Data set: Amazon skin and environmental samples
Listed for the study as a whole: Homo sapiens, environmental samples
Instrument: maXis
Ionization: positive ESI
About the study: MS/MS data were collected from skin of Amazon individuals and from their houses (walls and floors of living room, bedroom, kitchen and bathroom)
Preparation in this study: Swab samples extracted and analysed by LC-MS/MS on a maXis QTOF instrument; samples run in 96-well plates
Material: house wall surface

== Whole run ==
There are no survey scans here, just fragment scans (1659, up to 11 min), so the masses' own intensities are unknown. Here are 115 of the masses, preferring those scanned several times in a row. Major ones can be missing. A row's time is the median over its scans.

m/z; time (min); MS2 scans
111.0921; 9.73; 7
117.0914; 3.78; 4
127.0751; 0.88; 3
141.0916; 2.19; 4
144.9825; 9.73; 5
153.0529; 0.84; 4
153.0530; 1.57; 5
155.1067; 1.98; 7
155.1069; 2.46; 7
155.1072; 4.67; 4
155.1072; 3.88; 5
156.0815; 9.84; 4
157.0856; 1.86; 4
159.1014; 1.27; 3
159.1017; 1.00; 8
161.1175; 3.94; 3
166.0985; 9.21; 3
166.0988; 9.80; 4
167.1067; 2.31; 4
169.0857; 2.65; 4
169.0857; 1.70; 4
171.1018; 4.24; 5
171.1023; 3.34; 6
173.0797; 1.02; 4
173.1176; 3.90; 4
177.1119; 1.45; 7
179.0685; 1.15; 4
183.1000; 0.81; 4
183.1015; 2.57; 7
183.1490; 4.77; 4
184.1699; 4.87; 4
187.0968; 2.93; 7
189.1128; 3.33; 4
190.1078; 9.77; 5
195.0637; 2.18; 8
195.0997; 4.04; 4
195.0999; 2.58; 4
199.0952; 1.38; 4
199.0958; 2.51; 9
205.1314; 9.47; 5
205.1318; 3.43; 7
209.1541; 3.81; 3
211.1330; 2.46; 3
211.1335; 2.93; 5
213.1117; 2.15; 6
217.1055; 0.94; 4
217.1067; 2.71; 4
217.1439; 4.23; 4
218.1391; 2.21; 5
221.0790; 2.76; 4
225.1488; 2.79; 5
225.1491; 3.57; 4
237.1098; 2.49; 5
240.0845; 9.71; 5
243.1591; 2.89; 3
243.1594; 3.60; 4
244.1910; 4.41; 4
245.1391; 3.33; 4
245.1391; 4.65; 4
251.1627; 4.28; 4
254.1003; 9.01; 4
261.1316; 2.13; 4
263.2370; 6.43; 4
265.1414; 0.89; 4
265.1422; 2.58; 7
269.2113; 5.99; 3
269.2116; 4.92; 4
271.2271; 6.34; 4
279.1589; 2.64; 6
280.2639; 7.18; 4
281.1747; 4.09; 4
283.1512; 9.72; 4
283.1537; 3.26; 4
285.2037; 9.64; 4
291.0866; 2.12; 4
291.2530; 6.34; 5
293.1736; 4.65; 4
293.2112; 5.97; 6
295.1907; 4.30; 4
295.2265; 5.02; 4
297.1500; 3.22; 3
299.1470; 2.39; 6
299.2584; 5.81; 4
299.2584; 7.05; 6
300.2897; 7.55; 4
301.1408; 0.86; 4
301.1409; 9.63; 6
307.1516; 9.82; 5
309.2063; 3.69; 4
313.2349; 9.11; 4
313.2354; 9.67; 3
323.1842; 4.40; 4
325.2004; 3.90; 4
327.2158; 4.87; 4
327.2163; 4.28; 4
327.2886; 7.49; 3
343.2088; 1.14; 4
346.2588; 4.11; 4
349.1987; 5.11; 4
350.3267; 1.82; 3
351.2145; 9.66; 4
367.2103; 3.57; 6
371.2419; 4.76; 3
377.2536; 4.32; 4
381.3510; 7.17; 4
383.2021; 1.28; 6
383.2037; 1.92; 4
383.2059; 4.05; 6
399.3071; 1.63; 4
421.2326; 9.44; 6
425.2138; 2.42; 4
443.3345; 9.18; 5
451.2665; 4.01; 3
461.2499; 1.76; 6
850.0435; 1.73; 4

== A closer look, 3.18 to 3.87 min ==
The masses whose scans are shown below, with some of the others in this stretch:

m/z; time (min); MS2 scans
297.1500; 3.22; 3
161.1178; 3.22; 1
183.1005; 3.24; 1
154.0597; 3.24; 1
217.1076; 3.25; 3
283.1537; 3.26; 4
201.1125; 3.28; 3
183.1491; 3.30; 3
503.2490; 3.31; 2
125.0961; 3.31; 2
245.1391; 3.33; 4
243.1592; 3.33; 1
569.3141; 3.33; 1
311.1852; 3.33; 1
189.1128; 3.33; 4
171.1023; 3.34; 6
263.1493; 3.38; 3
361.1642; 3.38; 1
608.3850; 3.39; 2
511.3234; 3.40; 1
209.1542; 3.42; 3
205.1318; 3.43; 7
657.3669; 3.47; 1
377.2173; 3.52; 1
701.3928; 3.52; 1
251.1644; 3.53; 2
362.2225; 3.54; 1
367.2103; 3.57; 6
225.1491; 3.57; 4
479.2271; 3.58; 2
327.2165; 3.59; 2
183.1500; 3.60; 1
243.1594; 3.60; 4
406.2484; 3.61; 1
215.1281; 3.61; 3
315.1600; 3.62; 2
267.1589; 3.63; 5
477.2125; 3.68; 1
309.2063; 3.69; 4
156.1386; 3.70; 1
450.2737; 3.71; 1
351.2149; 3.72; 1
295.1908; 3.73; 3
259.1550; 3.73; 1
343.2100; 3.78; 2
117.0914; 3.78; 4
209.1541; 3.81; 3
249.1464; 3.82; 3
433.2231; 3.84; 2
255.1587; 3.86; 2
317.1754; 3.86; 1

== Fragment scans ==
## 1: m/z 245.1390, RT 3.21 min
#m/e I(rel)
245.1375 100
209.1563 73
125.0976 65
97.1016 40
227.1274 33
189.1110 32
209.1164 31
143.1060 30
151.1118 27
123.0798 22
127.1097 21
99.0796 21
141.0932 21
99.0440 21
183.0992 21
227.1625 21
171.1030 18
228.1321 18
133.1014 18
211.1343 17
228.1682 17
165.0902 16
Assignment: Best ion formula, uncertain: C12H21O5+.

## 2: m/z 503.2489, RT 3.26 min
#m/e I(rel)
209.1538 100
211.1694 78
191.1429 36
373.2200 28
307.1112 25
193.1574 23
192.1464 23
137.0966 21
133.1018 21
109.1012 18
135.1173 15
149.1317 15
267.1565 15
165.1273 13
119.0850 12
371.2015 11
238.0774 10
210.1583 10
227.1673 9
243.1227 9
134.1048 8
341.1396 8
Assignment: Likely formula C24H38O11 ([M+H]+, ion C24H39O11+). Estimated probability 0.92.
Peaks: 109.1012: C8H13+; 119.0850: C9H11+; 133.1018: C10H13+; 135.1173: C10H15+; 137.0966: C9H13O+; 149.1317: C11H17+; 165.1273: C11H17O+; 191.1429: C13H19O+; 209.1538: C13H21O2+; 211.1694: C13H23O2+; 238.0774: C19H10+•; 243.1227: C12H19O5+; 373.2200: C19H33O7+

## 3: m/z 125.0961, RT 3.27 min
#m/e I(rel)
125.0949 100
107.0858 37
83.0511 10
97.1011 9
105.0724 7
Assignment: The ion is C8H13O+. May be an in-source fragment. Estimated probability 0.99.
Peaks: 97.1011: C7H13+ (CO lost); 107.0858: C8H11+ (H2O lost); 125.0949: C8H13O+ precursor

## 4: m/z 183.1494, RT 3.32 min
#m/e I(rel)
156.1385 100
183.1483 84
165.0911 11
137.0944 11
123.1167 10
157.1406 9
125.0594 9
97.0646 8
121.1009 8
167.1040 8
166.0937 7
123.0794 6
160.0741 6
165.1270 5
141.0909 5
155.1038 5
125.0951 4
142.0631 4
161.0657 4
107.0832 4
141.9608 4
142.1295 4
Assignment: Likely formula C10H18N2O ([M+H]+, ion C10H19N2O+). Estimated probability 0.93.
Peaks: 97.0646: C6H9O+ (C4H10N2 lost); 121.1009: C9H13+ (CH6N2O lost); 123.0794: C8H11O+ (C2H8N2 lost); 123.1167: C9H15+ (CH4N2O lost); 125.0951: C8H13O+ (C2H6N2 lost); 156.1385: C9H18NO+ (HCN lost); 183.1483: C10H19N2O+ precursor

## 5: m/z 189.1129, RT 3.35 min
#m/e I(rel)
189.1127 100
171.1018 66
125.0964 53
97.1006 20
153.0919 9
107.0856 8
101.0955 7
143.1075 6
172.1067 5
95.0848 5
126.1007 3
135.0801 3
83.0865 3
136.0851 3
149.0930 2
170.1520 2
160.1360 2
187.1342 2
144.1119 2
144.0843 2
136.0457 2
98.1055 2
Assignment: [M+H]+ of Azelaic acid (C9H16O4); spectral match. O=C(O)CCCCCCCC(=O)O Shorthand FA 9:1;O2.
Peaks: 83.0865: C6H11+; 97.1006: C7H13+ (C2H4O4 lost); 101.0955: C6H13O+ (C3H4O3 lost); 107.0856: C8H11+; 125.0964: C8H13O+ (CH2O2 + H2O lost); 135.0801: C9H11O+ (3 H2O lost); 143.1075: C8H15O2+ (CH2O2 lost); 153.0919: C9H13O2+ (2 H2O lost); 171.1018: C9H15O3+ (H2O lost); 189.1127: C9H17O4+ precursor

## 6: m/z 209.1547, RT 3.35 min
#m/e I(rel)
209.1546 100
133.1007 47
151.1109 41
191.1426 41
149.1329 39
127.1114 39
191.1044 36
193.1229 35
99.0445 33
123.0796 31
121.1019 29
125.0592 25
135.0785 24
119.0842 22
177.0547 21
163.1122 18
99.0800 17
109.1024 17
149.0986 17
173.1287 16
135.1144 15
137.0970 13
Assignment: The ion is C13H21O2+. Estimated probability 1.00.
Peaks: 99.0445: C5H7O2+; 99.0800: C6H11O+; 121.1019: C9H13+ (C4H8O2 lost); 123.0796: C8H11O+ (C5H10O lost); 125.0592: C7H9O2+ (C6H12 lost); 127.1114: C8H15O+ (C5H6O lost); 133.1007: C10H13+ (C3H8O2 lost); 137.0970: C9H13O+ (C4H8O lost); 149.1329: C11H17+ (C2H4O2 lost); 151.1109: C10H15O+ (C3H6O lost); 163.1122: C11H15O+ (C2H6O lost); 191.1426: C13H19O+ (H2O lost); 193.1229: C12H17O2+ (CH4 lost); 209.1546: C13H21O2+ precursor

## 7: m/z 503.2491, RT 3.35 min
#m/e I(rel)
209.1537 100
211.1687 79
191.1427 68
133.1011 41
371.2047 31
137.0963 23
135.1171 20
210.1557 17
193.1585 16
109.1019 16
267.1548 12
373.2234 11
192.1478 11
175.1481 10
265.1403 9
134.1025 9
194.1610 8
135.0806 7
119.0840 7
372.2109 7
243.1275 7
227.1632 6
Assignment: Likely formula C24H38O11 ([M+H]+, ion C24H39O11+). Estimated probability 0.94.
Peaks: 109.1019: C8H13+; 133.1011: C10H13+; 135.0806: C9H11O+; 135.1171: C10H15+; 137.0963: C9H13O+; 175.1481: C13H19+; 191.1427: C13H19O+; 193.1585: C13H21O+; 209.1537: C13H21O2+; 211.1687: C13H23O2+; 227.1632: C13H23O3+; 371.2047: C19H31O7+; 373.2234: C19H33O7+

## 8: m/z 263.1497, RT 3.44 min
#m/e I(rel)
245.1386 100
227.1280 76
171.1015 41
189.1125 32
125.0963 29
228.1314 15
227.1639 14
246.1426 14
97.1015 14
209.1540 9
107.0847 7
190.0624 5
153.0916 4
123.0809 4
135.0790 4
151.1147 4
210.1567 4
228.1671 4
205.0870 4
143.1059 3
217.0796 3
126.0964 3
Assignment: Likely formula C12H22O6 ([M+H]+, ion C12H23O6+). Estimated probability 0.97.
Peaks: 97.1015: C7H13+; 107.0847: C8H11+; 123.0809: C8H11O+; 125.0963: C8H13O+; 153.0916: C9H13O2+; 171.1015: C9H15O3+ (C3H8O3 lost); 189.1125: C9H17O4+ (C3H6O2 lost); 227.1280: C12H19O4+ (2 H2O lost); 245.1386: C12H21O5+ (H2O lost)

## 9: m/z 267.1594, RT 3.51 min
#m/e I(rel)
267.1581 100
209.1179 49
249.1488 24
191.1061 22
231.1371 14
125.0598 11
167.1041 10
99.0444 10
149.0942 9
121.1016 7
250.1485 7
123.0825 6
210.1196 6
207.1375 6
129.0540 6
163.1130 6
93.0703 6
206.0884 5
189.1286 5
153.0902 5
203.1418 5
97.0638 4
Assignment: The ion is C15H23O4+. Estimated probability 1.00.
Peaks: 93.0703: C7H9+; 97.0638: C6H9O+; 99.0444: C5H7O2+; 121.1016: C9H13+; 125.0598: C7H9O2+; 129.0540: C6H9O3+; 153.0902: C9H13O2+; 189.1286: C13H17O+ (C2H6O3 lost); 191.1061: C12H15O2+ (C3H8O2 lost); 203.1418: C14H19O+ (CH2O2 + H2O lost); 207.1375: C13H19O2+ (C2H4O2 lost); 209.1179: C12H17O3+ (C3H6O lost); 231.1371: C15H19O2+ (2 H2O lost); 249.1488: C15H21O3+ (H2O lost); 267.1581: C15H23O4+ precursor

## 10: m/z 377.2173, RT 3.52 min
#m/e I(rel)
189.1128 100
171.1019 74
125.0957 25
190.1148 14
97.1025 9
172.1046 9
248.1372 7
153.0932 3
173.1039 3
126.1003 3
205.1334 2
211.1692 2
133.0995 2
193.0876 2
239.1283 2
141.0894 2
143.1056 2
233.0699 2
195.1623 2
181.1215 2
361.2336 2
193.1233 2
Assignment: The ion is C18H33O8+. Estimated probability 1.00. Class: Fatty Acyls.
Peaks: 125.0957: C8H13O+; 171.1019: C9H15O3+; 189.1128: C9H17O4+

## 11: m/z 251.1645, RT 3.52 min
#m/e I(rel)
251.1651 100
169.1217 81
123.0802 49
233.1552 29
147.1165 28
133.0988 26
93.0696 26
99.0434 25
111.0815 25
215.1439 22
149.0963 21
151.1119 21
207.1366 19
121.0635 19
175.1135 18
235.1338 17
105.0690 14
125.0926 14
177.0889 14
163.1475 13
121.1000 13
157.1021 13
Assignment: The ion is C15H23O3+. Estimated probability 1.00.
Peaks: 93.0696: C7H9+; 99.0434: C5H7O2+; 105.0690: C8H9+; 123.0802: C8H11O+; 147.1165: C11H15+; 149.0963: C10H13O+; 151.1119: C10H15O+; 157.1021: C12H13+; 163.1475: C12H19+ (C3H4O3 lost); 169.1217: C10H17O2+ (C5H6O lost); 207.1366: C13H19O2+ (C2H4O lost); 215.1439: C15H19O+ (2 H2O lost); 233.1552: C15H21O2+ (H2O lost); 235.1338: C14H19O3+ (CH4 lost); 251.1651: C15H23O3+ precursor

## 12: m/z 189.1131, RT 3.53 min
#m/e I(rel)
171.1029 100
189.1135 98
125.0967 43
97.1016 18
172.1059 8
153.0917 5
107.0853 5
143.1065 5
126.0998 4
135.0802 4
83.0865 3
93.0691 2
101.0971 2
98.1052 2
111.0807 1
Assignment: [M+H]+ of Azelaic acid (C9H16O4); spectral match. O=C(O)CCCCCCCC(=O)O.
Peaks: 83.0865: C6H11+; 93.0691: C7H9+; 97.1016: C7H13+ (C2H4O4 lost); 101.0971: C6H13O+ (C3H4O3 lost); 107.0853: C8H11+; 111.0807: C7H11O+ (C2H6O3 lost); 125.0967: C8H13O+ (CH2O2 + H2O lost); 135.0802: C9H11O+ (3 H2O lost); 143.1065: C8H15O2+ (CH2O2 lost); 153.0917: C9H13O2+ (2 H2O lost); 189.1135: C9H17O4+ precursor

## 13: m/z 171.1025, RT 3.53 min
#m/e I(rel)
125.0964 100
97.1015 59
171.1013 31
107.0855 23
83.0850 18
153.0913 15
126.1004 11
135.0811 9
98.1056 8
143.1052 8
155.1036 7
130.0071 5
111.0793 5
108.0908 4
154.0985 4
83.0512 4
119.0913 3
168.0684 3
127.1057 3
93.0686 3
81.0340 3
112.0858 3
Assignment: Elutes with scan 5, and together they fit one molecule, C9H16O4, as [M+H]+ there and [M+H-H2O]+ here. The ion is then C9H15O3+.
Peaks: 83.0850: C6H11+ (C3H4O3 lost); 97.1015: C7H13+ (C2H2O3 lost); 107.0855: C8H11+ (CH2O2 + H2O lost); 125.0964: C8H13O+ (CH2O2 lost); 135.0811: C9H11O+ (2 H2O lost); 153.0913: C9H13O2+ (H2O lost); 171.1013: C9H15O3+ precursor

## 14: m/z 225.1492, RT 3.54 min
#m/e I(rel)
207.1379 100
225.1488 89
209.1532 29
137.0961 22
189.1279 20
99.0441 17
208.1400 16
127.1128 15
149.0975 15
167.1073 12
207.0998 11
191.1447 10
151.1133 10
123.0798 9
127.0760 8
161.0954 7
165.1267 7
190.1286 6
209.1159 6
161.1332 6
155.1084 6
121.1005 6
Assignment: The ion is C13H21O3+. Estimated probability 1.00.
Peaks: 99.0441: C5H7O2+; 121.1005: C9H13+; 123.0798: C8H11O+; 127.0760: C7H11O2+ (C6H10O lost); 127.1128: C8H15O+ (C5H6O2 lost); 137.0961: C9H13O+ (C4H8O2 lost); 161.0954: C11H13O+; 161.1332: C12H17+ (CH2O2 + H2O lost); 165.1267: C11H17O+ (C2H4O2 lost); 167.1073: C10H15O2+ (C3H6O lost); 189.1279: C13H17O+ (2 H2O lost); 207.1379: C13H19O2+ (H2O lost); 209.1159: C12H17O3+ (CH4 lost); 225.1488: C13H21O3+ precursor

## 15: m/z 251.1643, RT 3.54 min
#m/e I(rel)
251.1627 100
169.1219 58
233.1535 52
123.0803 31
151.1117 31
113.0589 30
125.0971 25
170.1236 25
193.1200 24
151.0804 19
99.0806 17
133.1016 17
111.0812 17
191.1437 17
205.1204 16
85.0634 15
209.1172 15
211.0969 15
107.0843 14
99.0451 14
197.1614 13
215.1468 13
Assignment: The ion is C15H23O3+. Estimated probability 0.99.
Peaks: 99.0451: C5H7O2+; 99.0806: C6H11O+; 111.0812: C7H11O+; 113.0589: C6H9O2+; 123.0803: C8H11O+; 125.0971: C8H13O+; 133.1016: C10H13+; 151.1117: C10H15O+; 169.1219: C10H17O2+ (C5H6O lost); 191.1437: C13H19O+ (C2H4O2 lost); 209.1172: C12H17O3+ (C3H6 lost); 233.1535: C15H21O2+ (H2O lost); 251.1627: C15H23O3+ precursor

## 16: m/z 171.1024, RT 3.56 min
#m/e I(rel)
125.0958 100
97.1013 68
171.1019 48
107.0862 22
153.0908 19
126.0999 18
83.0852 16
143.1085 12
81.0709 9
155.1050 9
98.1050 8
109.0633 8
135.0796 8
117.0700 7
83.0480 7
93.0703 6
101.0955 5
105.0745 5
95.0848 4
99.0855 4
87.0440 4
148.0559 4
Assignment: This mass peaks at the same time as that of scan 5, and the two masses fit one molecule, C9H16O4, as [M+H]+ there and [M+H-H2O]+ here. That would make the ion C9H15O3+.
Peaks: 81.0709: C6H9+ (C3H6O3 lost); 83.0852: C6H11+ (C3H4O3 lost); 87.0440: C4H7O2+ (C5H8O lost); 93.0703: C7H9+ (C2H6O3 lost); 95.0848: C7H11+ (C2H4O3 lost); 97.1013: C7H13+ (C2H2O3 lost); 101.0955: C6H13O+ (C3H2O2 lost); 107.0862: C8H11+ (CH2O2 + H2O lost); 117.0700: C9H9+ (3 H2O lost); 125.0958: C8H13O+ (CH2O2 lost); 135.0796: C9H11O+ (2 H2O lost); 153.0908: C9H13O2+ (H2O lost); 171.1019: C9H15O3+ precursor

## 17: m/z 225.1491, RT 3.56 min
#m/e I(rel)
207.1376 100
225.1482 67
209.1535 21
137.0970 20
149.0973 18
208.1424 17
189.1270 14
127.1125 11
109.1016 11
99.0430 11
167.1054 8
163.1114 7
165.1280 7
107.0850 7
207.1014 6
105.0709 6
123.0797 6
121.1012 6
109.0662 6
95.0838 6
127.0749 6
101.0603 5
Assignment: The ion is C13H21O3+. Estimated probability 1.00.
Peaks: 99.0430: C5H7O2+; 101.0603: C5H9O2+; 105.0709: C8H9+; 107.0850: C8H11+; 109.1016: C8H13+; 121.1012: C9H13+; 123.0797: C8H11O+; 127.0749: C7H11O2+ (C6H10O lost); 127.1125: C8H15O+ (C5H6O2 lost); 137.0970: C9H13O+ (C4H8O2 lost); 163.1114: C11H15O+ (C2H6O2 lost); 165.1280: C11H17O+ (C2H4O2 lost); 189.1270: C13H17O+ (2 H2O lost); 207.1376: C13H19O2+ (H2O lost); 225.1482: C13H21O3+ precursor

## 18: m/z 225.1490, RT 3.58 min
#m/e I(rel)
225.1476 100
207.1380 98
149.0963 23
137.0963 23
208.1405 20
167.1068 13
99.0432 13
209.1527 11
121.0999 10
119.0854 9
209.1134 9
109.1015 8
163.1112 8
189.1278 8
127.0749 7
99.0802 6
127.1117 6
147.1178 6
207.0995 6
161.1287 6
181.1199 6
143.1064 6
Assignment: The ion is C13H21O3+. Estimated probability 1.00.
Peaks: 99.0432: C5H7O2+; 99.0802: C6H11O+; 109.1015: C8H13+; 119.0854: C9H11+; 127.0749: C7H11O2+ (C6H10O lost); 127.1117: C8H15O+ (C5H6O2 lost); 137.0963: C9H13O+ (C4H8O2 lost); 143.1064: C8H15O2+ (C5H6O lost); 147.1178: C11H15+ (C2H6O3 lost); 149.0963: C10H13O+ (C3H8O2 lost); 163.1112: C11H15O+ (C2H6O2 lost); 167.1068: C10H15O2+ (C3H6O lost); 189.1278: C13H17O+ (2 H2O lost); 207.1380: C13H19O2+ (H2O lost); 225.1476: C13H21O3+ precursor

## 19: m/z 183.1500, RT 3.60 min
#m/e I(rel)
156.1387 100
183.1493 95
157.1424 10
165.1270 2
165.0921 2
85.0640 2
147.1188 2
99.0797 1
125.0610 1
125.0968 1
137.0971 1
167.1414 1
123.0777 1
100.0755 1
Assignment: Likely formula C10H18N2O ([M+H]+, ion C10H19N2O+). Estimated probability 0.96.
Peaks: 156.1387: C9H18NO+ (HCN lost); 183.1493: C10H19N2O+ precursor

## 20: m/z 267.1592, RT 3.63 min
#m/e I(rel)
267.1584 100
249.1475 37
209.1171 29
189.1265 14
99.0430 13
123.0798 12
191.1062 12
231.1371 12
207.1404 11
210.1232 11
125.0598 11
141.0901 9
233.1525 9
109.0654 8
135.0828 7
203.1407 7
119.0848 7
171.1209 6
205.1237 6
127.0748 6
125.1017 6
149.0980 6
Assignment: The ion is C15H23O4+. Estimated probability 1.00.
Peaks: 99.0430: C5H7O2+; 109.0654: C7H9O+; 119.0848: C9H11+; 123.0798: C8H11O+; 125.0598: C7H9O2+; 127.0748: C7H11O2+; 141.0901: C8H13O2+; 189.1265: C13H17O+ (C2H6O3 lost); 191.1062: C12H15O2+ (C3H8O2 lost); 205.1237: C13H17O2+ (C2H6O2 lost); 209.1171: C12H17O3+ (C3H6O lost); 231.1371: C15H19O2+ (2 H2O lost); 249.1475: C15H21O3+ (H2O lost); 267.1584: C15H23O4+ precursor

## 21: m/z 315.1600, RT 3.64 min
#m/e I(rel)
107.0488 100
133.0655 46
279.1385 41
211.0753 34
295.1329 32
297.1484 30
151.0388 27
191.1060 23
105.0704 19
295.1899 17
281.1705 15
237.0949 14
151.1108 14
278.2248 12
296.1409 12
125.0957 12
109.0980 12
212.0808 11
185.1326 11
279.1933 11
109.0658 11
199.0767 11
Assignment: The ion is C19H23O4+. Estimated probability 0.99.
Peaks: 105.0704: C8H9+; 107.0488: C7H7O+; 109.0658: C7H9O+; 125.0957: C8H13O+; 133.0655: C9H9O+; 151.0388: C8H7O3+; 151.1108: C10H15O+; 185.1326: C14H17+; 191.1060: C12H15O2+; 199.0767: C13H11O2+; 211.0753: C14H11O2+; 279.1385: C19H19O2+ (2 H2O lost); 296.1409: C19H20O3+•; 297.1484: C19H21O3+ (H2O lost)

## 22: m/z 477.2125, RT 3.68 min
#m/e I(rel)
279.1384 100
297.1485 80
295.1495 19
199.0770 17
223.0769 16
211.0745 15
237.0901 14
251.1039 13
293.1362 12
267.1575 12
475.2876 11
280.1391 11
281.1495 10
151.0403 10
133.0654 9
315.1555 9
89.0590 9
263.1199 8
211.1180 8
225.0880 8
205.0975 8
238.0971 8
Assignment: Likely formula C25H32O9 ([M+H]+, ion C25H33O9+). Estimated probability 0.94.
Peaks: 89.0590: C4H9O2+; 133.0654: C9H9O+; 211.0745: C14H11O2+; 211.1180: C8H19O6+; 237.0901: C16H13O2+; 267.1575: C15H23O4+; 279.1384: C19H19O2+; 295.1495: C23H19+; 297.1485: C19H21O3+

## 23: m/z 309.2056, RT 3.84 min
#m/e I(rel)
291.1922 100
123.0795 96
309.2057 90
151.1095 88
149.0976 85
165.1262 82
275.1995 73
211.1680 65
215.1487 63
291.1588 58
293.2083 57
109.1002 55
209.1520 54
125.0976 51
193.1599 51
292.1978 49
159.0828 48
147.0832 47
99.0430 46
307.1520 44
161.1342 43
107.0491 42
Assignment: The ion is C18H29O4+. A better scan would help confirm this.

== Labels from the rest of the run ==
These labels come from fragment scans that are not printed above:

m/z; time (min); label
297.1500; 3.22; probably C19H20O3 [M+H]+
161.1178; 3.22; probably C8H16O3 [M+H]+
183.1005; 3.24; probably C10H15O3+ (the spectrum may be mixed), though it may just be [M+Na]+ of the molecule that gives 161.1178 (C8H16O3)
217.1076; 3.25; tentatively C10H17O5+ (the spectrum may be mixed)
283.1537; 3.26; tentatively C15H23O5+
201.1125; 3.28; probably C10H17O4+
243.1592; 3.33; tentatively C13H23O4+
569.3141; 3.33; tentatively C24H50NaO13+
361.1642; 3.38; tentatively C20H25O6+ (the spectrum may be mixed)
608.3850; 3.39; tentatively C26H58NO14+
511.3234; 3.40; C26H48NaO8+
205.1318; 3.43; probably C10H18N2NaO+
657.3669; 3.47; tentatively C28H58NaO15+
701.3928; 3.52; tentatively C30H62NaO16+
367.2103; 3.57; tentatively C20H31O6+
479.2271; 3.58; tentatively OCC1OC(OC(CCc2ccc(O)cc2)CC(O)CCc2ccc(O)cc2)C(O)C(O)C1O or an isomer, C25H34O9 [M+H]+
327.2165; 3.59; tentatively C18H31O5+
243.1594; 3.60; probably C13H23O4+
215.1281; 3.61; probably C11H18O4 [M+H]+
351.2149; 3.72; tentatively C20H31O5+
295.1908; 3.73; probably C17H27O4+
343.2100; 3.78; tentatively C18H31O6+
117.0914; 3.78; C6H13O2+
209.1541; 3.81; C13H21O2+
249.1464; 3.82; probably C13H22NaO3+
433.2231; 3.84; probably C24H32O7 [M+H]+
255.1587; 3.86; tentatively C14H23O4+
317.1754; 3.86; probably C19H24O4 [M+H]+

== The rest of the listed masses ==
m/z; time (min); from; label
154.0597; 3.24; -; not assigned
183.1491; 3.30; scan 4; probably C10H18N2O [M+H]+
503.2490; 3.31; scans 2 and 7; probably C24H38O11 [M+H]+
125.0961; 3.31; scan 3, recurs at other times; C8H13O+ (perhaps background, or a peak's tail)
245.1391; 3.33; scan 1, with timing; probably [M+H-H2O]+ of the molecule that gives 263.1493 (C12H22O6)
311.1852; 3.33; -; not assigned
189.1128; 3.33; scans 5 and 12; putatively Azelaic acid, C9H16O4 [M+H]+
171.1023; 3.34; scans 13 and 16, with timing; probably [M+H-H2O]+ of the molecule that gives 189.1128 (putatively Azelaic acid)
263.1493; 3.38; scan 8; probably C12H22O6 [M+H]+
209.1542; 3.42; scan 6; C13H21O2+
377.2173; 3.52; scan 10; C18H33O8+
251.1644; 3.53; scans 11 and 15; C15H23O3+
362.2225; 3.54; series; likely an ethoxylated polymer, one of a series with steps of C2H4O
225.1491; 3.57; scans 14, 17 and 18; C13H21O3+
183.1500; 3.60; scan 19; probably C10H18N2O [M+H]+
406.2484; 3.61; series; likely an ethoxylated polymer, one of a series with steps of C2H4O
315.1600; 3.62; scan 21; C19H23O4+
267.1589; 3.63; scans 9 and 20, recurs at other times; C15H23O4+ (perhaps background, or a peak's tail)
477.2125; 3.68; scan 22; probably C25H32O9 [M+H]+
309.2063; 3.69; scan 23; probably C18H29O4+
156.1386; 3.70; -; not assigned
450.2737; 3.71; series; likely an ethoxylated polymer, one of a series with steps of C2H4O
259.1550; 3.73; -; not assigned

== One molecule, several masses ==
- At 3.33 min, 2 masses probably come from one molecule, putatively Azelaic acid (C9H16O4): 189.1128 [M+H]+ and 171.1023 [M+H-H2O]+.
- At 3.38 min, 2 masses probably come from one molecule, C12H22O6: 263.1493 [M+H]+ and 245.1391 [M+H-H2O]+.